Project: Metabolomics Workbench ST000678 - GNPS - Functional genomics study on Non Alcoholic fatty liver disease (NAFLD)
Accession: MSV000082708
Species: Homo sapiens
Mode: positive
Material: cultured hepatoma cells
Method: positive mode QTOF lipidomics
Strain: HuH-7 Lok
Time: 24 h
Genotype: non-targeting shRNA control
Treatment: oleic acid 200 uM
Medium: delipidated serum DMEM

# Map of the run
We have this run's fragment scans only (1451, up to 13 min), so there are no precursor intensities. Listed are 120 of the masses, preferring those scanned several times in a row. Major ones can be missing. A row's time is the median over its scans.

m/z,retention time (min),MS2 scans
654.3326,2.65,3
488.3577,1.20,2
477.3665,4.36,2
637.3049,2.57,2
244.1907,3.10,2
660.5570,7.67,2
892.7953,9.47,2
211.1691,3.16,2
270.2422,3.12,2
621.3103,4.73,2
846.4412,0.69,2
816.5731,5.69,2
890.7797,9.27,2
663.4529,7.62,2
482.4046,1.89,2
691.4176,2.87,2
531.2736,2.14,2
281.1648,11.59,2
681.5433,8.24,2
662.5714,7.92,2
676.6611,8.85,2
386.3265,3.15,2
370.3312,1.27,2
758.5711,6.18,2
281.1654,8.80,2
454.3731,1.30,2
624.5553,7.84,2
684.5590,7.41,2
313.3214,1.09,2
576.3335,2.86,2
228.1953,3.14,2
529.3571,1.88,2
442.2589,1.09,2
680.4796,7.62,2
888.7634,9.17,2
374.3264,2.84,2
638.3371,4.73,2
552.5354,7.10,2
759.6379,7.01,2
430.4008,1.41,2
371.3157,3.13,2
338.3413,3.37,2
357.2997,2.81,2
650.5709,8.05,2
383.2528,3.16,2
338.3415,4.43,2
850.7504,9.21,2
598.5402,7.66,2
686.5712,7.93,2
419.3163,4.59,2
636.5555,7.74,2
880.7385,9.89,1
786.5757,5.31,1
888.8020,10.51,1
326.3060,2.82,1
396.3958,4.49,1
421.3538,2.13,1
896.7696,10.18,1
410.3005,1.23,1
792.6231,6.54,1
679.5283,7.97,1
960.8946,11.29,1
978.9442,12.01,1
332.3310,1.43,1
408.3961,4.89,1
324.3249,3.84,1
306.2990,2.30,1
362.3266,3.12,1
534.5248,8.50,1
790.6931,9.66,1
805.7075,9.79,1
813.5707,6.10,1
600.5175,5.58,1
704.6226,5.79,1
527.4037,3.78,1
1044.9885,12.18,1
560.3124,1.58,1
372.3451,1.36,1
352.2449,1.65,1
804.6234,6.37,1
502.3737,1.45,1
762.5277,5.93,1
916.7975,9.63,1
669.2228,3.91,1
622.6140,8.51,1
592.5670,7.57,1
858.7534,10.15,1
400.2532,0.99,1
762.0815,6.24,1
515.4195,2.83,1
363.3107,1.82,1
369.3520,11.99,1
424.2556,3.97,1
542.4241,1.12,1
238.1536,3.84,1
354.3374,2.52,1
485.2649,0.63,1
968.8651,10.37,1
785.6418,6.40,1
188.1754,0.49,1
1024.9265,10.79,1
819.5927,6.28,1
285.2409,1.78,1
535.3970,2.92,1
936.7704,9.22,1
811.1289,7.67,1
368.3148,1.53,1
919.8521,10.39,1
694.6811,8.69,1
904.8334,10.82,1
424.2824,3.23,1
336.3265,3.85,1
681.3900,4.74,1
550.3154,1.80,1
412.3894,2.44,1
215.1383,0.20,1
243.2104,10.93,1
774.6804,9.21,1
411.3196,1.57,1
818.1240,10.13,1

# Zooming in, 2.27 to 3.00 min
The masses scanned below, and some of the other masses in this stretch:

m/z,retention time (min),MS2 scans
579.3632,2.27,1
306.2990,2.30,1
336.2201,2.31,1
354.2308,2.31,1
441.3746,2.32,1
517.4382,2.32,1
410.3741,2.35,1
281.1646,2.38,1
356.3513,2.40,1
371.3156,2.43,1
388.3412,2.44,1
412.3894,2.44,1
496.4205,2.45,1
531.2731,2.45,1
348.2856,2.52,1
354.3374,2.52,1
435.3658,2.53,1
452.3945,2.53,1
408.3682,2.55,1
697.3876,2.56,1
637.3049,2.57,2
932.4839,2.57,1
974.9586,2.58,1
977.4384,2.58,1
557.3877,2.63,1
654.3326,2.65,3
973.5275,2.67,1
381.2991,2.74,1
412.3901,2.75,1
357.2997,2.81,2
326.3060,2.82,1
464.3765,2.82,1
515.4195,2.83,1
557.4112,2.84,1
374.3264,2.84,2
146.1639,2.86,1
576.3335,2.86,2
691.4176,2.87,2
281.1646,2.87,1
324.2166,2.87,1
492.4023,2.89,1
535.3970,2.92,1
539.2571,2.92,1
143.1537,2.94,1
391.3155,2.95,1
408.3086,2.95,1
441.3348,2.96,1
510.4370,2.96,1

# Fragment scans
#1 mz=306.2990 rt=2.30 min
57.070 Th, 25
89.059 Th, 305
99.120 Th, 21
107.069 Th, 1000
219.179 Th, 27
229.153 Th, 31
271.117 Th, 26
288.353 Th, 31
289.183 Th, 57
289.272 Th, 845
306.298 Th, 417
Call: C17H40NO3+; most likely C17H36O3 as [M+NH4]+. No structure assigned. Class: Organooxygen compounds.
Structure candidates for C17H36O3 [M+NH4]+, most likely first:
  2-(2-tridecoxyethoxy)ethanol, CCCCCCCCCCCCCOCCOCCO, p=44%
  2-[2-(11-methyldodecoxy)ethoxy]ethanol, CC(C)CCCCCCCCCCOCCOCCO, p=3%
  none of these, p=53%
Assigned peaks:
  107.069 C4H11O3+ loss of C13H29N
  289.272 C17H37O3+ loss of NH3
  306.298 precursor

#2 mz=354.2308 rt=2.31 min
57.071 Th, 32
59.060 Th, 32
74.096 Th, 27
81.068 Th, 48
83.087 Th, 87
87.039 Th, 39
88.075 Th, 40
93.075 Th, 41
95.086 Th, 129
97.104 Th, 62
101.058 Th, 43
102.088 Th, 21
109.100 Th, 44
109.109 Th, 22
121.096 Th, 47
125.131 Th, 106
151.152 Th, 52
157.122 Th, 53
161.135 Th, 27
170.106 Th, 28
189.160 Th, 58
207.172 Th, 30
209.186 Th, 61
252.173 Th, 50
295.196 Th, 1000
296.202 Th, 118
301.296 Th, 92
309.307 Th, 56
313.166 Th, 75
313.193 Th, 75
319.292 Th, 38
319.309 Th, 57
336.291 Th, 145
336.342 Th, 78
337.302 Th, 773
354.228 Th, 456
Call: By mass alone: 125.131 C9H17+, 95.086 C7H11+.

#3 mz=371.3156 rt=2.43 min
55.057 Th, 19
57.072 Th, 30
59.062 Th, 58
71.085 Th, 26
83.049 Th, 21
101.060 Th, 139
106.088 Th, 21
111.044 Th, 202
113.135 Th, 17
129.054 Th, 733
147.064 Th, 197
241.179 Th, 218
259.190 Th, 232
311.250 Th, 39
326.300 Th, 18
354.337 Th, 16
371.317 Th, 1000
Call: The ion is C22H43O4+. Class: Fatty Acyls.
Assigned peaks:
  101.060 C5H9O2+
  111.044 C6H7O2+
  129.054 C6H9O3+
  147.064 C6H11O4+
  241.179 C14H25O3+ loss of C8H18O
  259.190 C14H27O4+ loss of C8H16
  371.317 precursor

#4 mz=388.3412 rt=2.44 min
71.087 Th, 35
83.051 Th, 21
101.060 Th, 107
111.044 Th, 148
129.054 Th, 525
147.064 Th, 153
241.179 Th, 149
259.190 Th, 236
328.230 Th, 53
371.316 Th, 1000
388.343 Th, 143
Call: The ion is C22H46NO4+. Class: Fatty Acyls.
Assigned peaks:
  101.060 C5H9O2+
  111.044 C6H7O2+
  129.054 C6H9O3+
  147.064 C6H11O4+
  259.190 C14H27O4+ loss of C8H19N
  371.316 C22H43O4+ loss of NH3
  388.343 precursor

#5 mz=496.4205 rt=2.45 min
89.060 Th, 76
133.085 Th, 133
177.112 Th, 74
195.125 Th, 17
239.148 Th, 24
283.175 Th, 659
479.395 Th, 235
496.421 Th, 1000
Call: C26H58NO7+; most likely C26H54O7 as [M+NH4]+. No structure assigned. Class: Organooxygen compounds.
Assigned peaks:
  283.175 C12H27O7+
  479.395 C26H55O7+ loss of NH3
  496.421 precursor

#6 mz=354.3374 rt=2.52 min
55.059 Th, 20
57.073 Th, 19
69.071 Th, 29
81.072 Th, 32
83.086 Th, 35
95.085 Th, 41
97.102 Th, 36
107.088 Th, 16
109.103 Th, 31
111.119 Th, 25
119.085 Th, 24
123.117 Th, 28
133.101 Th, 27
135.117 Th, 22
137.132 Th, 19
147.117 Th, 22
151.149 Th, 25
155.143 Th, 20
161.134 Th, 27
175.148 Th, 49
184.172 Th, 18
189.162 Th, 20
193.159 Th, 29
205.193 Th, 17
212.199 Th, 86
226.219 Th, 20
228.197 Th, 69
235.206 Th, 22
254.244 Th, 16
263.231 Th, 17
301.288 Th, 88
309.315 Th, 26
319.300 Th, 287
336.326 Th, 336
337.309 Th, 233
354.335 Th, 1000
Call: The ion is C22H44NO2+.
Assigned peaks:
  83.086 C6H11+
  95.085 C7H11+
  97.102 C7H13+
  119.085 C9H11+
  123.117 C9H15+
  133.101 C10H13+
  135.117 C10H15+
  137.132 C10H17+
  147.117 C11H15+
  155.143 C10H19O+ loss of C12H25NO
  175.148 C13H19+
  189.162 C14H21+
  193.159 C13H21O+
  228.197 C13H26NO2+ loss of C9H18
  301.288 C22H37+ loss of 2 H2O + NH3
  309.315 C21H41O+ loss of CH3NO
  319.300 C22H39O+ loss of H2O + NH3
  336.326 C22H42NO+ loss of H2O
  337.309 C22H41O2+ loss of NH3
  354.335 precursor

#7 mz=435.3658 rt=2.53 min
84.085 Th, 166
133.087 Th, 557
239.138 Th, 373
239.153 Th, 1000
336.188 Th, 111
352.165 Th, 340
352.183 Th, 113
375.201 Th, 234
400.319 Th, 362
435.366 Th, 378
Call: Tentative composition C24H51O6+. A better scan would help confirm this.

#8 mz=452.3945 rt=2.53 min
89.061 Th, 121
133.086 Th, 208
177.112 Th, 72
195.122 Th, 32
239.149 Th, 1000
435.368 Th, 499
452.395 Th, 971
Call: C24H54NO6+; most likely C24H50O6 as [M+NH4]+. No structure assigned. Class: Organooxygen compounds.
Structure candidates for C24H50O6 [M+NH4]+, most likely first:
  CCCCCCCCCCCCCCOCCOCCOCCOCCOCCO, p=43%
  CCCCCCCCCCCCC(C)OCCOCCOCCOCCOCCO (in silico), p=5%
  none of these, p=52%
Assigned peaks:
  239.149 C10H23O6+
  435.368 C24H51O6+ loss of NH3
  452.395 precursor

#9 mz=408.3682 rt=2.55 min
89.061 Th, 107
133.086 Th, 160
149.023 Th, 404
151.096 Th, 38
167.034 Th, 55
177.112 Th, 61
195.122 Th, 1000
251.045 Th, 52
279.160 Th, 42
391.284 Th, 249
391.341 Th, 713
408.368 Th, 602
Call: C22H50NO5+; most likely C22H46O5 as [M+NH4]+. No structure assigned. Class: Organooxygen compounds.
Structure candidates for C22H46O5 [M+NH4]+, most likely first:
  2-[2-[2-(2-tetradecoxyethoxy)ethoxy]ethoxy]ethanol, CCCCCCCCCCCCCCOCCOCCOCCOCCO, p=50%
  none of these, p=50%
Assigned peaks:
  195.122 C8H19O5+
  391.341 C22H47O5+ loss of NH3
  408.368 precursor

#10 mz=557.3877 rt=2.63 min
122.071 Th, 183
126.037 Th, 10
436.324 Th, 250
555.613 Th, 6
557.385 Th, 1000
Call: C32H53N4O2S+; most likely C32H53N4O2S as [M]+. No structure assigned. Class: Diazines.
Structure candidates for C32H53N4O2S [M]+, most likely first:
  CCCCCCCCC=CCCCCCCCCCC(=O)OCCc1sc[n+](Cc2cnc(C)nc2N)c1C (in silico), p=12%
  CCCCCCCCC=CCCCCCCCCCC(=O)Nc1nc(C)ncc1C[n+]1csc(CCO)c1C (in silico), p=8%
  none of these, p=80%
Assigned peaks:
  122.071 C6H8N3+
  126.037 C6H8NS+
  436.324 C26H46NO2S+ loss of C6H7N3
  557.385 precursor

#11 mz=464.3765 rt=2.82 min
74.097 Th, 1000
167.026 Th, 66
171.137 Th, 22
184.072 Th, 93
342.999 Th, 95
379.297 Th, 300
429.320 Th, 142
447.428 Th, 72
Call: By mass alone: 74.097 C4H12N+. Candidate ion formulas, none certain: C28H50NO4+ 0.25.

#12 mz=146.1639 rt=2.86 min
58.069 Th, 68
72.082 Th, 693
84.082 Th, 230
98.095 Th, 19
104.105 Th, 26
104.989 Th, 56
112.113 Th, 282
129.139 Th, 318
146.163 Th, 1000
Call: By mass alone: 129.139 C7H17N2+.

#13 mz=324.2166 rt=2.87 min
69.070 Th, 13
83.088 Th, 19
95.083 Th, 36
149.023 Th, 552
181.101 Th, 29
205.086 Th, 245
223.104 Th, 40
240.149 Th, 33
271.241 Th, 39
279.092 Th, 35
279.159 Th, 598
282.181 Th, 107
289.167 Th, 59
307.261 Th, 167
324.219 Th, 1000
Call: The ion is C18H30NO4+. Class: Benzene and substituted derivatives.
Assigned peaks:
  149.023 C8H5O3+
  279.159 C16H23O4+ loss of C2H7N
  282.181 C16H26O4+•
  324.219 precursor

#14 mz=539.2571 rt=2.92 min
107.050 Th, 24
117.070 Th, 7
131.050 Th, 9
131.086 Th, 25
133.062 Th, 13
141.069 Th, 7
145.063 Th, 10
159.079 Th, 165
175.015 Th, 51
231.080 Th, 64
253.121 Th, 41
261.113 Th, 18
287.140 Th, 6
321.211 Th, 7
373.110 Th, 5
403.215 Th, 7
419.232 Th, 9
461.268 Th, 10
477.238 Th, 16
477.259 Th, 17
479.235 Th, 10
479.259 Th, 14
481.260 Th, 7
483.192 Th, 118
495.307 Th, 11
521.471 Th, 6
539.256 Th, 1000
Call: Precursor loses C4H8 to 483.192. By mass alone: 131.086 C10H11+, 107.050 C7H7O+.

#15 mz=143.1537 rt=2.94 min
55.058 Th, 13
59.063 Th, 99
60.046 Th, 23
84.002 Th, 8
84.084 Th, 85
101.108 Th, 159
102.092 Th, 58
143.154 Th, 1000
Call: C8H19N2+; most likely C8H18N2 as [M+H]+. No structure assigned.

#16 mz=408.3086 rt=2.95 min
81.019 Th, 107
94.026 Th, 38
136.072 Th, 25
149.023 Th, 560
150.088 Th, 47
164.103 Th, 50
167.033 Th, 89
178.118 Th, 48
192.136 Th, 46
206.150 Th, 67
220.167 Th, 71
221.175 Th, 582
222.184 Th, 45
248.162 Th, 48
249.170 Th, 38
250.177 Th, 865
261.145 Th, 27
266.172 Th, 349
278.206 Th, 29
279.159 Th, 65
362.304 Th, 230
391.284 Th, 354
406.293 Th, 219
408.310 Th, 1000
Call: Tentative composition C24H42NO4+. A better scan would help confirm this.
Assigned peaks:
  149.023 C8H5O3+
  167.033 C8H7O4+
  221.175 C11H25O4+ loss of C13H17N
  222.184 C14H24NO+ loss of C10H18O3
  279.159 C16H23O4+ loss of C8H19N
  362.304 C23H40NO2+ loss of CH2O2
  391.284 C24H39O4+ loss of NH3
  408.310 precursor

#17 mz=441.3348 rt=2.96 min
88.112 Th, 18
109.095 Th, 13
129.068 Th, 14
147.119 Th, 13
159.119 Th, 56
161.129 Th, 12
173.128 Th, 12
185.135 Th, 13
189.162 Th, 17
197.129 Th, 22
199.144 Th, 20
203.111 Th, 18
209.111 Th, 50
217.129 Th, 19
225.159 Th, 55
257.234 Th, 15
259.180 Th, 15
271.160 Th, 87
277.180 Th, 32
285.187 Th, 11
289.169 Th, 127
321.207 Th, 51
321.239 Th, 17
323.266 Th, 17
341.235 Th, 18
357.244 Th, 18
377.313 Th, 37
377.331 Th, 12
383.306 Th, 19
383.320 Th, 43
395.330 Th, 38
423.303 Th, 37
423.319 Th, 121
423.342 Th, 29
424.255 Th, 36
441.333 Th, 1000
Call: Tentative composition C29H45O3+. A better scan would help confirm this.

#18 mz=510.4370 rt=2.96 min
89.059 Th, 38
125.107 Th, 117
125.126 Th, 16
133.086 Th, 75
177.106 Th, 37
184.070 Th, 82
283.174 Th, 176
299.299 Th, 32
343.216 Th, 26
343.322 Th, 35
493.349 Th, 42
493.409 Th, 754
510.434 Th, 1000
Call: Tentative composition C27H60NO7+. The call may need more than this one scan.
Structure candidates for C27H56O7 [M+NH4]+, most likely first:
  CCCCCCCCCCCCCCCOCCOCCOCCOCCOCCOCCO, p=27%
  none of these, p=73%
Assigned peaks:
  283.174 C12H27O7+
  493.409 C27H57O7+ loss of NH3
  510.434 precursor

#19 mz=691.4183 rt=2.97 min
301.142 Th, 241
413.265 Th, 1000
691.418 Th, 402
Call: Tentative composition C40H60NaO8+. A better scan would help confirm this.
Assigned peaks:
  413.265 C24H38NaO4+
  691.418 precursor

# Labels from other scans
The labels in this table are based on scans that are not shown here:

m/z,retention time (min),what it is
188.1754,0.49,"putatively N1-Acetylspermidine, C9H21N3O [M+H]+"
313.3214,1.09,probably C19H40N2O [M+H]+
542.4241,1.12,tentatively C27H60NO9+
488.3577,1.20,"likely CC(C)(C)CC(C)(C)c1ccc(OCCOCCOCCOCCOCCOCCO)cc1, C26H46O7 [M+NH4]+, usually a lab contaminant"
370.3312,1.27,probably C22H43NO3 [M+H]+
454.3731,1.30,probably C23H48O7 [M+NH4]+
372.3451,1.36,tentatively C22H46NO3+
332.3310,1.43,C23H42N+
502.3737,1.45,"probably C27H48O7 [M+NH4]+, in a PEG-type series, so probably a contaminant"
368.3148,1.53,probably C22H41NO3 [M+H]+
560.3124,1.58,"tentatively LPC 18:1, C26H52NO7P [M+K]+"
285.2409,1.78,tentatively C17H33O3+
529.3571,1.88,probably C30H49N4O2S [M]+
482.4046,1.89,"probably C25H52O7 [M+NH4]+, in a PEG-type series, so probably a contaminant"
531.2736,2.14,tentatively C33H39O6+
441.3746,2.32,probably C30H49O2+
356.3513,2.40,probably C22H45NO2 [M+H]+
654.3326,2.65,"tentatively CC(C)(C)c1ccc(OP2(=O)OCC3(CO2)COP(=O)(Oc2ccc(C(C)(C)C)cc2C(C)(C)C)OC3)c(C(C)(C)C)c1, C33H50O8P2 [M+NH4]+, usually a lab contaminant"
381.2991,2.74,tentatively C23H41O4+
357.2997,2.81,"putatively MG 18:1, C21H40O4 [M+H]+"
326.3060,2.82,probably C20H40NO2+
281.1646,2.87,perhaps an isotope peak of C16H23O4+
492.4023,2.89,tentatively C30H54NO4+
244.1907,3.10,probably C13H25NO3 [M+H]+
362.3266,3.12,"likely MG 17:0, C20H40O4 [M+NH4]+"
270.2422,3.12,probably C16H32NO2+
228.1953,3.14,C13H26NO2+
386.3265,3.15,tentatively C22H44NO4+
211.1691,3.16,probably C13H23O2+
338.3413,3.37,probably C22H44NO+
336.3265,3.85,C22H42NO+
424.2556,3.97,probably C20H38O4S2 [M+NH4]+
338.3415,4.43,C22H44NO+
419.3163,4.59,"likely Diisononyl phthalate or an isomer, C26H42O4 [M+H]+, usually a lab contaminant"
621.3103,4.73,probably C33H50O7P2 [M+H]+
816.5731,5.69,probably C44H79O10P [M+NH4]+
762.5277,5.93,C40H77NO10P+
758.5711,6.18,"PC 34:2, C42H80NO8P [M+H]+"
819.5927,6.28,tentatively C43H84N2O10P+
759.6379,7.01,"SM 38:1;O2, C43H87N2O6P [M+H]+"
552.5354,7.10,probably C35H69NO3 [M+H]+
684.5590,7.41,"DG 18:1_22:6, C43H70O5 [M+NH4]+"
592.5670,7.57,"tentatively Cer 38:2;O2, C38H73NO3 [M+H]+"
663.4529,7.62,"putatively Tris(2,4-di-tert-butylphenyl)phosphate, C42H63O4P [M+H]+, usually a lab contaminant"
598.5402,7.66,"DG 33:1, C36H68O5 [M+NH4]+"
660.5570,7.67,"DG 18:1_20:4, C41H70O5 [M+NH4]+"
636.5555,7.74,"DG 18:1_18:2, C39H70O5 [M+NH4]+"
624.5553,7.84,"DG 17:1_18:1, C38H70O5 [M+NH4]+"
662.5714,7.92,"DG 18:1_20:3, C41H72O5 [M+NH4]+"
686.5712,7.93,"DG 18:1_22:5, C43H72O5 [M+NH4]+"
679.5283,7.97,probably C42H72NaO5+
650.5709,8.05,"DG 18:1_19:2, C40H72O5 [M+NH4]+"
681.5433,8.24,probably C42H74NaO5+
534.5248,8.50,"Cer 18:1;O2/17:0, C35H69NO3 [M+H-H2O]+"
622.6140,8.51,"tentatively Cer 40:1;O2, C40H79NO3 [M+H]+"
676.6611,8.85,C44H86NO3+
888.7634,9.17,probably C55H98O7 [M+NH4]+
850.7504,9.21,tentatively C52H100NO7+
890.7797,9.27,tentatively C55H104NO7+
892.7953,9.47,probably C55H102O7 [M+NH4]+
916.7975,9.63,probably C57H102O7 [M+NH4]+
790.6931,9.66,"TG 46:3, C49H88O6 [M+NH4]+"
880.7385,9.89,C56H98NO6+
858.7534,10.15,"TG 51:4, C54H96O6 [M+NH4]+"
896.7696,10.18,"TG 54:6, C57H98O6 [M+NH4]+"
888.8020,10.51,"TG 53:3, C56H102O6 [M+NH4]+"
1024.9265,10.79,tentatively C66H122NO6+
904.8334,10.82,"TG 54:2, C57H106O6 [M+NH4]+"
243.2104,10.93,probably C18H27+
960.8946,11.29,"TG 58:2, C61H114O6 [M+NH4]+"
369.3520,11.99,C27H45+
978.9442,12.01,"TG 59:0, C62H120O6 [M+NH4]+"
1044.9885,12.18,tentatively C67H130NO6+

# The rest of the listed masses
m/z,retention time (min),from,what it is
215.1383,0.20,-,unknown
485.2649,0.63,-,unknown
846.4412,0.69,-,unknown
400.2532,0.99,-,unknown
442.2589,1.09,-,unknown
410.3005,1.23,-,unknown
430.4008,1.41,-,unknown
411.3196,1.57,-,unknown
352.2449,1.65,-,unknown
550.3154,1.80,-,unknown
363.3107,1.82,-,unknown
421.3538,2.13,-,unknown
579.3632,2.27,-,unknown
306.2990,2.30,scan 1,"probably C17H36O3 [M+NH4]+, in a PEG-type series, so probably a contaminant"
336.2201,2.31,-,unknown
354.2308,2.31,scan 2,unknown
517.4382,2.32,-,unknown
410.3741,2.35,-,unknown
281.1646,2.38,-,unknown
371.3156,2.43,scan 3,C22H43O4+
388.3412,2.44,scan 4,C22H46NO4+
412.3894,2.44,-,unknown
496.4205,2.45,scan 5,"probably C26H54O7 [M+NH4]+, in a PEG-type series, so probably a contaminant"
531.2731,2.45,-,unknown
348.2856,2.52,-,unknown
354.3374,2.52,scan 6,C22H44NO2+
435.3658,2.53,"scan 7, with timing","probably [M+H]+ of the molecule that gives 452.3945 (C24H50O6), in a PEG-type series, so probably a contaminant"
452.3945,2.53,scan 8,"probably C24H50O6 [M+NH4]+, in a PEG-type series, so probably a contaminant"
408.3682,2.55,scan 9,"probably C22H46O5 [M+NH4]+, in a PEG-type series, so probably a contaminant"
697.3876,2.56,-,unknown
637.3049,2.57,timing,"probably [M+H]+ of the molecule that gives 654.3326 (C33H50O8P2), usually a lab contaminant"
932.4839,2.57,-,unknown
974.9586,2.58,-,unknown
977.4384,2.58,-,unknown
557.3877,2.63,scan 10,probably C32H53N4O2S [M]+
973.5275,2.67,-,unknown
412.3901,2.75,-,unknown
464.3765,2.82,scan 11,unknown
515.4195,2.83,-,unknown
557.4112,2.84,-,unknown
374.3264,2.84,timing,probably [M+NH4]+ of the molecule that gives 357.2997 (putatively MG 18:1)
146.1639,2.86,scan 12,unknown
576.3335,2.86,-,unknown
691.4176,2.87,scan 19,tentatively C40H60NaO8+
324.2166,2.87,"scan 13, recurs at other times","C18H30NO4+ (perhaps background, or a peak's tail)"
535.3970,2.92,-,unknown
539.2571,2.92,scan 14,unknown
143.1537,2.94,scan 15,probably C8H18N2 [M+H]+
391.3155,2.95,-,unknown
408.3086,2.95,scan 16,tentatively C24H42NO4+
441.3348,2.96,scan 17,tentatively C29H45O3+
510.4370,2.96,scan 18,tentatively C27H60NO7+
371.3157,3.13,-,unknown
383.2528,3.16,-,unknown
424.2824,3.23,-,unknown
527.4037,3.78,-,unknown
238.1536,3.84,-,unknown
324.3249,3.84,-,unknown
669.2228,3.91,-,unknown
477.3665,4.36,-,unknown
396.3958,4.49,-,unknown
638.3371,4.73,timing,probably [M+NH4]+ of the molecule that gives 621.3103 (C33H50O7P2)
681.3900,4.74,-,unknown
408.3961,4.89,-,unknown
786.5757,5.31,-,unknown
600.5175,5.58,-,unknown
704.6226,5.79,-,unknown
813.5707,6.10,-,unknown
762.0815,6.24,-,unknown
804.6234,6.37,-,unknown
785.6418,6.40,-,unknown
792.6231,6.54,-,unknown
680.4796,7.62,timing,"probably [M+NH4]+ of the molecule that gives 663.4529 (putatively Tris(2,4-di-tert-butylphenyl)phosphate), usually a lab contaminant"
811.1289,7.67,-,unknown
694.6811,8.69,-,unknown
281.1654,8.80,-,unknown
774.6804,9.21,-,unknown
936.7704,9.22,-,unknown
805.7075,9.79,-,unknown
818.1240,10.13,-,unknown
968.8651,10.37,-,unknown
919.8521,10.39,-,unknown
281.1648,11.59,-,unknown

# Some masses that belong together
- At 2.53 min, 2 masses probably come from one molecule, C24H50O6, in a PEG-type series, so probably a contaminant: 452.3945 [M+NH4]+ and 435.3658 [M+H]+.
- At 2.65 min, 2 masses probably come from one molecule, tentatively CC(C)(C)c1ccc(OP2(=O)OCC3(CO2)COP(=O)(Oc2ccc(C(C)(C)C)cc2C(C)(C)C)OC3)c(C(C)(C)C)c1 (C33H50O8P2), usually a lab contaminant: 654.3326 [M+NH4]+ and 637.3049 [M+H]+.
- At 2.81 min, 2 masses probably come from one molecule, putatively MG 18:1 (C21H40O4): 357.2997 [M+H]+ and 374.3264 [M+NH4]+.
- At 4.73 min, 2 masses probably come from one molecule, C33H50O7P2: 621.3103 [M+H]+ and 638.3371 [M+NH4]+.
- At 7.62 min, 2 masses probably come from one molecule, putatively Tris(2,4-di-tert-butylphenyl)phosphate (C42H63O4P), usually a lab contaminant: 663.4529 [M+H]+ and 680.4796 [M+NH4]+.